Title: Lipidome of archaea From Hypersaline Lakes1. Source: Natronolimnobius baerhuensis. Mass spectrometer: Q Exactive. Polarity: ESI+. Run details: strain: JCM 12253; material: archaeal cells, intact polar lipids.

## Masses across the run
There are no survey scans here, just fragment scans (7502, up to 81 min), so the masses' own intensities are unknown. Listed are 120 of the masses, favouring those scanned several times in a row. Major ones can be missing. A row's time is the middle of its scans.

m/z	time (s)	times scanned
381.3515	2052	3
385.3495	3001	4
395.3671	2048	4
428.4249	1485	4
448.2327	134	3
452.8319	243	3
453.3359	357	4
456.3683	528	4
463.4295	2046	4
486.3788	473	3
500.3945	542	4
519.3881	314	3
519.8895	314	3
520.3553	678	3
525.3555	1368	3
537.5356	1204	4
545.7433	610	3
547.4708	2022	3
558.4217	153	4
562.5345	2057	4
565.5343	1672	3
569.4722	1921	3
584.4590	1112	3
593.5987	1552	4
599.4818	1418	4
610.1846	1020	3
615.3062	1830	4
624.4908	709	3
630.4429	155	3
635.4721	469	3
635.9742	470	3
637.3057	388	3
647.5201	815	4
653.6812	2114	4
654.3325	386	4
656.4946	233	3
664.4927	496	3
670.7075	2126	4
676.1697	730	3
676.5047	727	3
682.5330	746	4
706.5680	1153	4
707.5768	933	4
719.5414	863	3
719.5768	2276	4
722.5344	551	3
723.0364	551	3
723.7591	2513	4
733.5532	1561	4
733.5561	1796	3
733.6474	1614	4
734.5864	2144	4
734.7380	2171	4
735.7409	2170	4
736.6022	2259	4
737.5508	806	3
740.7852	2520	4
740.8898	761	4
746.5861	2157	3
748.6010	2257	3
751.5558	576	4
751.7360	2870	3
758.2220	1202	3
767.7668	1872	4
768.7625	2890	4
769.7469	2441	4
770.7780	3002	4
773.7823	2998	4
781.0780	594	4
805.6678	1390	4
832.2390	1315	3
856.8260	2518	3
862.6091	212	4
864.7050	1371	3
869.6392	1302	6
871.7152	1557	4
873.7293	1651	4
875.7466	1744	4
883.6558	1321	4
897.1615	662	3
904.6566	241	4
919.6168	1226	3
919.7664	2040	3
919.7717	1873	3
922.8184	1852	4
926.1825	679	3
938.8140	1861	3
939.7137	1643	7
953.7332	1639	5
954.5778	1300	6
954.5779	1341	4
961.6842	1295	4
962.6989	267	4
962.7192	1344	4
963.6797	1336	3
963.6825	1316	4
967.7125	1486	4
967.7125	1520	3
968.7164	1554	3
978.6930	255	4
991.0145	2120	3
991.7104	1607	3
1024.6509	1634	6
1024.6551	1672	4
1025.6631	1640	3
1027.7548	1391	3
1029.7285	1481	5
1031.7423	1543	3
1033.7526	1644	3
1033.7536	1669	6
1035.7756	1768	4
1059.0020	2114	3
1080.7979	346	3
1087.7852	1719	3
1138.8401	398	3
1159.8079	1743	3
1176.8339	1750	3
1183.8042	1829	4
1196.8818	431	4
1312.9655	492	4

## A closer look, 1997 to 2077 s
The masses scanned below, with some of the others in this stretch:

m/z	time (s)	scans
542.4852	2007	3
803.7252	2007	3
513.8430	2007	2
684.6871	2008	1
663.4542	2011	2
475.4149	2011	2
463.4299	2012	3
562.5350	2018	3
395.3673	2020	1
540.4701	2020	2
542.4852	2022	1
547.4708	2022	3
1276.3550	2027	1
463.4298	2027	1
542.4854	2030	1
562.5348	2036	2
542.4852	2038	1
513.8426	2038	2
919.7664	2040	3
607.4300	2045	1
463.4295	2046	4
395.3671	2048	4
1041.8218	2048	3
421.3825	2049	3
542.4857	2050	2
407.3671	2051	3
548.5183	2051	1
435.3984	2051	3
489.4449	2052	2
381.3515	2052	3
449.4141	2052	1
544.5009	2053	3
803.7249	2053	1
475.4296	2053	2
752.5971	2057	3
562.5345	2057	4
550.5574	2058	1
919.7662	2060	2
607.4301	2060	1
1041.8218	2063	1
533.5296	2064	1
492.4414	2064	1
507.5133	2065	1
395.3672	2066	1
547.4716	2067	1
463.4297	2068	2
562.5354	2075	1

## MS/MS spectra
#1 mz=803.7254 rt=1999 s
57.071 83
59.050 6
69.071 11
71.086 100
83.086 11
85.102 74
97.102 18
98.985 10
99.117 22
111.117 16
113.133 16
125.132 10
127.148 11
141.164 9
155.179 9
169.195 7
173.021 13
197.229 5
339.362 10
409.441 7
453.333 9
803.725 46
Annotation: Best ion formula, uncertain: C48H100O6P+. Confidence 0.56.
Peak assignments:
- 57.071 C4H9+
- 59.050 C3H7O+
- 69.071 C5H9+
- 71.086 C5H11+
- 83.086 C6H11+
- 85.102 C6H13+
- 97.102 C7H13+
- 98.985 H4O4P+
- 99.117 C7H15+
- 111.117 C8H15+
- 113.133 C8H17+
- 125.132 C9H17+
- 127.148 C9H19+
- 141.164 C10H21+
- 155.179 C11H23+
- 169.195 C12H25+
- 803.725 C48H100O6P+ (precursor)

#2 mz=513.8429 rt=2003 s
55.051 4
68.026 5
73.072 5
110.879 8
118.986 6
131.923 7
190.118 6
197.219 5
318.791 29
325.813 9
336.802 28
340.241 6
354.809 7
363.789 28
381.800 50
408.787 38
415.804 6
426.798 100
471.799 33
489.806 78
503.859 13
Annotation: Reads as inorganic or metal-containing ion. Confidence 0.80.

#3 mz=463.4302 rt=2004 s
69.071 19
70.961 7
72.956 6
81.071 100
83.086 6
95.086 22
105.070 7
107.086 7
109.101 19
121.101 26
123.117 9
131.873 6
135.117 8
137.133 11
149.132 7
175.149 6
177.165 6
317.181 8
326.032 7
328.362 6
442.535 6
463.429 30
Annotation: Best ion formula, uncertain: C34H55+. Confidence 0.59.
Peak assignments:
- 69.071 C5H9+
- 81.071 C6H9+
- 83.086 C6H11+
- 95.086 C7H11+
- 105.070 C8H9+
- 107.086 C8H11+
- 109.101 C8H13+
- 121.101 C9H13+
- 123.117 C9H15+
- 135.117 C10H15+
- 137.133 C10H17+
- 149.132 C11H17+
- 175.149 C13H19+
- 177.165 C13H21+
- 463.429 C34H55+ (precursor)

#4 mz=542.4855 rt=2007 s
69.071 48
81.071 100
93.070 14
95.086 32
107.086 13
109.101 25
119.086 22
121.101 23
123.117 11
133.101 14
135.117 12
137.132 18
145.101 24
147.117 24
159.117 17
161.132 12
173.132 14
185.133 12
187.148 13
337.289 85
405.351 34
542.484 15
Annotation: Small ions: 133.101 C10H13+, 123.117 C9H15+, 121.101 C9H13+, 119.086 C9H11+, 109.101 C8H13+, 107.086 C8H11+, 95.086 C7H11+, 93.070 C7H9+, 81.071 C6H9+, 69.071 C5H9+. No confident formula. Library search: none.

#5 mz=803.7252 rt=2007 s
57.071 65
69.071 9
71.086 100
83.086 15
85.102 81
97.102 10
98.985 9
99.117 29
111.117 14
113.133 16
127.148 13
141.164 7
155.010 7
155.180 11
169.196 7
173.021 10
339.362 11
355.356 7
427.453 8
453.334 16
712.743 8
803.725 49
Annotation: Best ion formula, uncertain: C48H100O6P+. Confidence 0.56.
Peak assignments:
- 57.071 C4H9+
- 69.071 C5H9+
- 71.086 C5H11+
- 83.086 C6H11+
- 85.102 C6H13+
- 97.102 C7H13+
- 98.985 H4O4P+
- 99.117 C7H15+
- 111.117 C8H15+
- 113.133 C8H17+
- 127.148 C9H19+
- 141.164 C10H21+
- 155.180 C11H23+
- 169.196 C12H25+
- 173.021 C3H10O6P+
- 427.453 C28H59O2+
- 803.725 C48H100O6P+ (precursor)

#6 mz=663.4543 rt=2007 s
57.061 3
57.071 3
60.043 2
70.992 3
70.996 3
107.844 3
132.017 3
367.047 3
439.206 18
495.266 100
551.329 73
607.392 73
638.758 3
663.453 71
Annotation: Likely Tris(2,4-di-tert-butylphenyl)phosphate, CC(C)(C)c1ccc(OP(=O)(Oc2ccc(C(C)(C)C)cc2C(C)(C)C)Oc2ccc(C(C)(C)C)cc2C(C)(C)C)c(C(C)(C)C)c1 (C42H63O4P, [M+H]+).

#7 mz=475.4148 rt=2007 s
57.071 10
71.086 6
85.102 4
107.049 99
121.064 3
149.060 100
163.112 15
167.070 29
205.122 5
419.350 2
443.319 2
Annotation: Likely octadecyl 3-(3-tert-butyl-4-hydroxyphenyl)propanoate, CCCCCCCCCCCCCCCCCCOC(=O)CCc1ccc(O)c(C(C)(C)C)c1 or a close isomer (C31H54O3, [M+H]+). Confidence 0.71. Class: Fatty Acyls.
Peak assignments:
- 57.071 C4H9+
- 71.086 C5H11+
- 107.049 C7H7O+
- 149.060 C9H9O2+
- 163.112 C11H15O+
- 167.070 C9H11O3+

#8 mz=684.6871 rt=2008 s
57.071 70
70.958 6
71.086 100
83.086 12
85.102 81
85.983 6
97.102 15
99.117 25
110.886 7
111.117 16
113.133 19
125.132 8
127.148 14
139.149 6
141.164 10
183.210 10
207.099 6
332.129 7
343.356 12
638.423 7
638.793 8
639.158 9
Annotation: Best ion formula, uncertain: C43H90NO4+.
Peak assignments:
- 57.071 C4H9+
- 71.086 C5H11+
- 83.086 C6H11+
- 85.102 C6H13+
- 97.102 C7H13+
- 99.117 C7H15+
- 111.117 C8H15+
- 113.133 C8H17+
- 125.132 C9H17+
- 127.148 C9H19+
- 139.149 C10H19+
- 141.164 C10H21+
- 183.210 C13H27+

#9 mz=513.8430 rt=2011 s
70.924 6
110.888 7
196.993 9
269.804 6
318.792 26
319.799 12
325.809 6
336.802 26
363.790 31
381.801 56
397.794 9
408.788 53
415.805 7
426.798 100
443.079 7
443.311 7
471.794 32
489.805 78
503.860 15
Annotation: Reads as inorganic or metal-containing ion. Confidence 0.80.

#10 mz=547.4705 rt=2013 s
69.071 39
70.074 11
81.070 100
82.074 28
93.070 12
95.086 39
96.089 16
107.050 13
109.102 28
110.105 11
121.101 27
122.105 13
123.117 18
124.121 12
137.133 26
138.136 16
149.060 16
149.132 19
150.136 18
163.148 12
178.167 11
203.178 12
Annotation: Small ions: 137.133 C10H17+, 123.117 C9H15+, 121.101 C9H13+, 109.102 C8H13+, 107.050 C7H7O+, 95.086 C7H11+, 93.070 C7H9+, 81.070 C6H9+, 69.071 C5H9+. Tentative formulas, best first: C35H63O4+ 0.35. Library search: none.

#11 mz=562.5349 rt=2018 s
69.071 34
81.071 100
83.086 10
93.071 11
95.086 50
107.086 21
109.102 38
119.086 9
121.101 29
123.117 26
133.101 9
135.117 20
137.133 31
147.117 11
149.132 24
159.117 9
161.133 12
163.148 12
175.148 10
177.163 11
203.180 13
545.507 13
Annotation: Ion formula C40H68N+; adduct and structure open. Confidence 0.96.
Peak assignments:
- 69.071 C5H9+
- 81.071 C6H9+
- 83.086 C6H11+
- 93.071 C7H9+
- 95.086 C7H11+
- 107.086 C8H11+
- 109.102 C8H13+
- 119.086 C9H11+
- 121.101 C9H13+
- 123.117 C9H15+
- 133.101 C10H13+
- 135.117 C10H15+
- 137.133 C10H17+
- 147.117 C11H15+
- 149.132 C11H17+
- 159.117 C12H15+
- 161.133 C12H17+
- 163.148 C12H19+
- 175.148 C13H19+
- 203.180 C15H23+

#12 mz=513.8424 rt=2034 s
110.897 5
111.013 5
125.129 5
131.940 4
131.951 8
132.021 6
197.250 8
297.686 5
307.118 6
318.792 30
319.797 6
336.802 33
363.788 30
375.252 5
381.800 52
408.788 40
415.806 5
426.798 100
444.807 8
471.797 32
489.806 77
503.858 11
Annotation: Reads as inorganic or metal-containing ion. Confidence 0.80.

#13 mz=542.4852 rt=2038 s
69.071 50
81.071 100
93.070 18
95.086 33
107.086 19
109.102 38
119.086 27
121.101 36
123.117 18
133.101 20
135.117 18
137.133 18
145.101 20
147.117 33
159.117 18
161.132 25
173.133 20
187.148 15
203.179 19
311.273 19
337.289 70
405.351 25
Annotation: Small ions: 173.133 C13H17+, 137.133 C10H17+, 133.101 C10H13+, 123.117 C9H15+, 121.101 C9H13+, 119.086 C9H11+, 109.102 C8H13+, 107.086 C8H11+, 95.086 C7H11+, 93.070 C7H9+, 81.071 C6H9+, 69.071 C5H9+. No confident formula. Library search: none.

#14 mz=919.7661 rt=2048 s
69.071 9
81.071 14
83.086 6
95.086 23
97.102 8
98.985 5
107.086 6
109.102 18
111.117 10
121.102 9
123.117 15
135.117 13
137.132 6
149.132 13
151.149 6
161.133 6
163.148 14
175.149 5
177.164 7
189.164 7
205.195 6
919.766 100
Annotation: Small ions: 163.148 C12H19+, 161.133 C12H17+, 151.149 C11H19+, 123.117 C9H15+, 121.102 C9H13+, 111.117 C8H15+, 109.102 C8H13+, 107.086 C8H11+, 97.102 C7H13+, 95.086 C7H11+, 83.086 C6H11+, 81.071 C6H9+, 69.071 C5H9+. No confident formula. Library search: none.

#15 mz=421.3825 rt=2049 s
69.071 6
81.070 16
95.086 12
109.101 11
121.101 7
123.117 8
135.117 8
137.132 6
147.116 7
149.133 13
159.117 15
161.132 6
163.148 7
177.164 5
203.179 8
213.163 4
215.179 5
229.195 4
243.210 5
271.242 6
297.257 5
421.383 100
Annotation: Ion formula C31H49+; adduct and structure open. Confidence 0.91.
Peak assignments:
- 69.071 C5H9+
- 81.070 C6H9+
- 95.086 C7H11+
- 109.101 C8H13+
- 121.101 C9H13+
- 123.117 C9H15+
- 135.117 C10H15+
- 137.132 C10H17+
- 149.133 C11H17+
- 159.117 C12H15+
- 161.132 C12H17+
- 177.164 C13H21+
- 229.195 C17H25+
- 271.242 C20H31+
- 421.383 C31H49+ (precursor)

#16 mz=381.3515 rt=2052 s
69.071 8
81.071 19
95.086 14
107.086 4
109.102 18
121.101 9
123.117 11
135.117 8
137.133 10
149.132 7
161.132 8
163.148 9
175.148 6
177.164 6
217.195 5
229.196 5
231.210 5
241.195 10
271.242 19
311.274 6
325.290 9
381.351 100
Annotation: Ion formula C28H45+; adduct and structure open. Confidence 0.98. Class: Steroids and steroid derivatives.
Peak assignments:
- 69.071 C5H9+
- 81.071 C6H9+
- 95.086 C7H11+
- 107.086 C8H11+
- 109.102 C8H13+
- 121.101 C9H13+
- 123.117 C9H15+
- 135.117 C10H15+
- 137.133 C10H17+
- 149.132 C11H17+
- 161.132 C12H17+
- 163.148 C12H19+
- 177.164 C13H21+
- 217.195 C16H25+
- 229.196 C17H25+
- 241.195 C18H25+
- 311.274 C23H35+
- 325.290 C24H37+
- 381.351 C28H45+ (precursor)

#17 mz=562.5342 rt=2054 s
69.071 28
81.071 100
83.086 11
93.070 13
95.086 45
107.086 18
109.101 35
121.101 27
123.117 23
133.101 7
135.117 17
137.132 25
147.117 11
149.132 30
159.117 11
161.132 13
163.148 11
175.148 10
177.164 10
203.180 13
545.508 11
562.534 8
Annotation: Ion formula C40H68N+; adduct and structure open. Confidence 0.96.
Peak assignments:
- 69.071 C5H9+
- 81.071 C6H9+
- 83.086 C6H11+
- 93.070 C7H9+
- 95.086 C7H11+
- 107.086 C8H11+
- 109.101 C8H13+
- 121.101 C9H13+
- 123.117 C9H15+
- 133.101 C10H13+
- 135.117 C10H15+
- 137.132 C10H17+
- 147.117 C11H15+
- 149.132 C11H17+
- 159.117 C12H15+
- 161.132 C12H17+
- 163.148 C12H19+
- 175.148 C13H19+
- 177.164 C13H21+
- 203.180 C15H23+
- 562.534 C40H68N+ (precursor)

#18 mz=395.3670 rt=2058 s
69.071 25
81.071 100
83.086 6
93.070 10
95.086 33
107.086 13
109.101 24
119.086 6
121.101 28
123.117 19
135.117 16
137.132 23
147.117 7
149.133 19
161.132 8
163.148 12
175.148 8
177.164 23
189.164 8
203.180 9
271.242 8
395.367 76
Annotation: Ion formula C29H47+; adduct and structure open. Confidence 0.99. Class: Steroids and steroid derivatives.
Peak assignments:
- 69.071 C5H9+
- 81.071 C6H9+
- 83.086 C6H11+
- 93.070 C7H9+
- 95.086 C7H11+
- 107.086 C8H11+
- 109.101 C8H13+
- 119.086 C9H11+
- 121.101 C9H13+
- 123.117 C9H15+
- 135.117 C10H15+
- 137.132 C10H17+
- 147.117 C11H15+
- 149.133 C11H17+
- 161.132 C12H17+
- 163.148 C12H19+
- 175.148 C13H19+
- 177.164 C13H21+
- 189.164 C14H21+
- 203.180 C15H23+
- 395.367 C29H47+ (precursor)

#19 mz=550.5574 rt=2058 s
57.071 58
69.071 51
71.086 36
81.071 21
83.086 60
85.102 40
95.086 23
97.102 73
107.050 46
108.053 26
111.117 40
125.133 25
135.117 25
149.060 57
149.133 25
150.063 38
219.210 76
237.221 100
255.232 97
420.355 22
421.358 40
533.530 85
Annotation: Small ions: 149.133 C11H17+, 135.117 C10H15+, 125.133 C9H17+, 111.117 C8H15+, 107.050 C7H7O+, 97.102 C7H13+, 95.086 C7H11+, 85.102 C6H13+, 83.086 C6H11+, 81.071 C6H9+, 71.086 C5H11+, 69.071 C5H9+. No confident formula. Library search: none.

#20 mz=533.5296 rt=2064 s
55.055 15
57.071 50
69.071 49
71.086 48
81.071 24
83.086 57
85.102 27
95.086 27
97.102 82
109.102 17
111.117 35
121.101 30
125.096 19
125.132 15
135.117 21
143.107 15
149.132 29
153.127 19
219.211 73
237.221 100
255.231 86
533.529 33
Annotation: Best ion formula, uncertain: C36H69O2+. Confidence 0.65. Class: Fatty Acyls.
Peak assignments:
- 55.055 C4H7+
- 57.071 C4H9+
- 69.071 C5H9+
- 71.086 C5H11+
- 81.071 C6H9+
- 83.086 C6H11+
- 85.102 C6H13+
- 95.086 C7H11+
- 97.102 C7H13+
- 109.102 C8H13+
- 111.117 C8H15+
- 121.101 C9H13+
- 125.096 C8H13O+
- 125.132 C9H17+
- 135.117 C10H15+
- 143.107 C8H15O2+
- 149.132 C11H17+
- 153.127 C10H17O+
- 533.529 C36H69O2+ (precursor)

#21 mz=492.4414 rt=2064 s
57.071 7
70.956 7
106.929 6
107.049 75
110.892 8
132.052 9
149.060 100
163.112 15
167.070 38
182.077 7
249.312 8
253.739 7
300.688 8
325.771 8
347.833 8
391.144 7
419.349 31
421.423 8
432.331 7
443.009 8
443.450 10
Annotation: Ion formula C31H58NO3+; adduct and structure open. Another ion of the same compound would help confirm this. Confidence 0.98.
Peak assignments:
- 57.071 C4H9+
- 107.049 C7H7O+
- 149.060 C9H9O2+
- 163.112 C11H15O+

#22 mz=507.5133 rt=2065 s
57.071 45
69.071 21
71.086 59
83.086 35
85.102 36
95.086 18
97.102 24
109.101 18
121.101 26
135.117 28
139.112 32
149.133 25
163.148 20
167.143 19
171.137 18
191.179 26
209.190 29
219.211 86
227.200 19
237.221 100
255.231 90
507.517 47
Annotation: Likely formula C34H66O2 ([M+H]+, ion C34H67O2+). Confidence 0.71.
Ranked candidates for C34H66O2 [M+H]+:
- CCCCCCCCC=CCCCCCC(=O)OCCCCCCCCCCCCCCCCCC (in silico) 13%
- not listed 87%
Peak assignments:
- 57.071 C4H9+
- 69.071 C5H9+
- 71.086 C5H11+
- 83.086 C6H11+
- 85.102 C6H13+
- 95.086 C7H11+
- 97.102 C7H13+
- 109.101 C8H13+
- 121.101 C9H13+
- 135.117 C10H15+
- 139.112 C9H15O+
- 149.133 C11H17+
- 163.148 C12H19+
- 167.143 C11H19O+
- 191.179 C14H23+
- 209.190 C14H25O+
- 219.211 C16H27+
- 507.517 C34H67O2+ (precursor)

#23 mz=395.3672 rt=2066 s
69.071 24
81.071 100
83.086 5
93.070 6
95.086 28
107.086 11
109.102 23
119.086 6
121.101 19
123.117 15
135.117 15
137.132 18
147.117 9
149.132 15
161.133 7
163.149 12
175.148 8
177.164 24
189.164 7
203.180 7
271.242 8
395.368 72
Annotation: Ion formula C29H47+; adduct and structure open. Confidence 0.99. Class: Steroids and steroid derivatives.
Peak assignments:
- 69.071 C5H9+
- 81.071 C6H9+
- 83.086 C6H11+
- 93.070 C7H9+
- 95.086 C7H11+
- 107.086 C8H11+
- 109.102 C8H13+
- 119.086 C9H11+
- 121.101 C9H13+
- 123.117 C9H15+
- 135.117 C10H15+
- 137.132 C10H17+
- 147.117 C11H15+
- 149.132 C11H17+
- 161.133 C12H17+
- 163.149 C12H19+
- 175.148 C13H19+
- 177.164 C13H21+
- 189.164 C14H21+
- 203.180 C15H23+
- 395.368 C29H47+ (precursor)

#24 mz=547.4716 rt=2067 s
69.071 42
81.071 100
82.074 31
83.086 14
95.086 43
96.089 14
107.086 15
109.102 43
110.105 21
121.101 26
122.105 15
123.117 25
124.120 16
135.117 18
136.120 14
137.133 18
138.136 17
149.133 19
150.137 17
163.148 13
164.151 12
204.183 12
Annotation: Tentative formulas, best first: C35H63O4+ 0.70. Assuming C35H63O4+: fragments: 163.148 C12H19+, 149.133 C11H17+, 137.133 C10H17+, 135.117 C10H15+, 123.117 C9H15+, 121.101 C9H13+, 109.102 C8H13+, 107.086 C8H11+, 95.086 C7H11+, 83.086 C6H11+, 81.071 C6H9+, 69.071 C5H9+. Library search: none.

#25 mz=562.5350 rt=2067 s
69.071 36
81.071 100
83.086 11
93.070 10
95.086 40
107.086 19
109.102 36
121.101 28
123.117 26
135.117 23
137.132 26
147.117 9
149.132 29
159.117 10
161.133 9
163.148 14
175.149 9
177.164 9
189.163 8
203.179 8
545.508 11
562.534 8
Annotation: Ion formula C40H68N+; adduct and structure open. Confidence 0.96.
Peak assignments:
- 69.071 C5H9+
- 81.071 C6H9+
- 83.086 C6H11+
- 93.070 C7H9+
- 95.086 C7H11+
- 107.086 C8H11+
- 109.102 C8H13+
- 121.101 C9H13+
- 123.117 C9H15+
- 135.117 C10H15+
- 137.132 C10H17+
- 147.117 C11H15+
- 149.132 C11H17+
- 159.117 C12H15+
- 161.133 C12H17+
- 163.148 C12H19+
- 175.149 C13H19+
- 177.164 C13H21+
- 562.534 C40H68N+ (precursor)

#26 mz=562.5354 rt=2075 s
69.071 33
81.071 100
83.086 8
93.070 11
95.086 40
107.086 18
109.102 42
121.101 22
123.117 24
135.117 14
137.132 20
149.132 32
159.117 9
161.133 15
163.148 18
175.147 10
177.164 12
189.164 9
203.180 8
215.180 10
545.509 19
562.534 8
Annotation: Ion formula C40H68N+; adduct and structure open. Confidence 0.96.
Peak assignments:
- 69.071 C5H9+
- 81.071 C6H9+
- 83.086 C6H11+
- 93.070 C7H9+
- 95.086 C7H11+
- 107.086 C8H11+
- 109.102 C8H13+
- 121.101 C9H13+
- 123.117 C9H15+
- 135.117 C10H15+
- 137.132 C10H17+
- 149.132 C11H17+
- 159.117 C12H15+
- 161.133 C12H17+
- 163.148 C12H19+
- 177.164 C13H21+
- 189.164 C14H21+
- 203.180 C15H23+
- 215.180 C16H23+
- 545.509 C40H65+
- 562.534 C40H68N+ (precursor)

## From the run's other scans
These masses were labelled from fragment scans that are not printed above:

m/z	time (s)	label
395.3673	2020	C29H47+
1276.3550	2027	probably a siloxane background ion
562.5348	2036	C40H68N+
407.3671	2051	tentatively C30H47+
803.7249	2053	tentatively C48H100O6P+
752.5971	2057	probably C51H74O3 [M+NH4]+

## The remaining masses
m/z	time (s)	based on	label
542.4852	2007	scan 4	unknown
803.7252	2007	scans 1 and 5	tentatively C48H100O6P+
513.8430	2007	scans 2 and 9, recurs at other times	probably an inorganic or metal-containing ion (perhaps background, or a peak's tail)
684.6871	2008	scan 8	tentatively C43H90NO4+
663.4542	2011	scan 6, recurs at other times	likely Tris(2,4-di-tert-butylphenyl)phosphate, C42H63O4P [M+H]+, usually a lab contaminant (perhaps background, or a peak's tail)
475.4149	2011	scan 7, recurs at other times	likely octadecyl 3-(3-tert-butyl-4-hydroxyphenyl)propanoate or an isomer, C31H54O3 [M+H]+, usually a lab contaminant (perhaps background, or a peak's tail)
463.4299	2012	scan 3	tentatively C34H55+
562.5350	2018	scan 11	C40H68N+
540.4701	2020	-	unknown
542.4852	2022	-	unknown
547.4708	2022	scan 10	unknown
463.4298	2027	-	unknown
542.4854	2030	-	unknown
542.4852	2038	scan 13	unknown
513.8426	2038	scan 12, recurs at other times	probably an inorganic or metal-containing ion (perhaps background, or a peak's tail)
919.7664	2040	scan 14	unknown
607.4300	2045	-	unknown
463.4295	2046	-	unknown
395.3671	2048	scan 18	C29H47+
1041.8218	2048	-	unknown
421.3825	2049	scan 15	C31H49+
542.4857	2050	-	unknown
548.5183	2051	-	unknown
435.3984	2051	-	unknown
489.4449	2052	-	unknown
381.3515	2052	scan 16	C28H45+
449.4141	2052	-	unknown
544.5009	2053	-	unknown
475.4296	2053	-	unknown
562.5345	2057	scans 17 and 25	C40H68N+
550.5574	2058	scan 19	unknown
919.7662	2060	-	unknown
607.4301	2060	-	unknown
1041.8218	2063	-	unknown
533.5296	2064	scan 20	tentatively C36H69O2+
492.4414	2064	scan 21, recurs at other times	probably C31H58NO3+ (perhaps background, or a peak's tail)
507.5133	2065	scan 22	probably C34H66O2 [M+H]+
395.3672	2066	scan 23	C29H47+
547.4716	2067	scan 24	unknown
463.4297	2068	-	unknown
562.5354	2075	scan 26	C40H68N+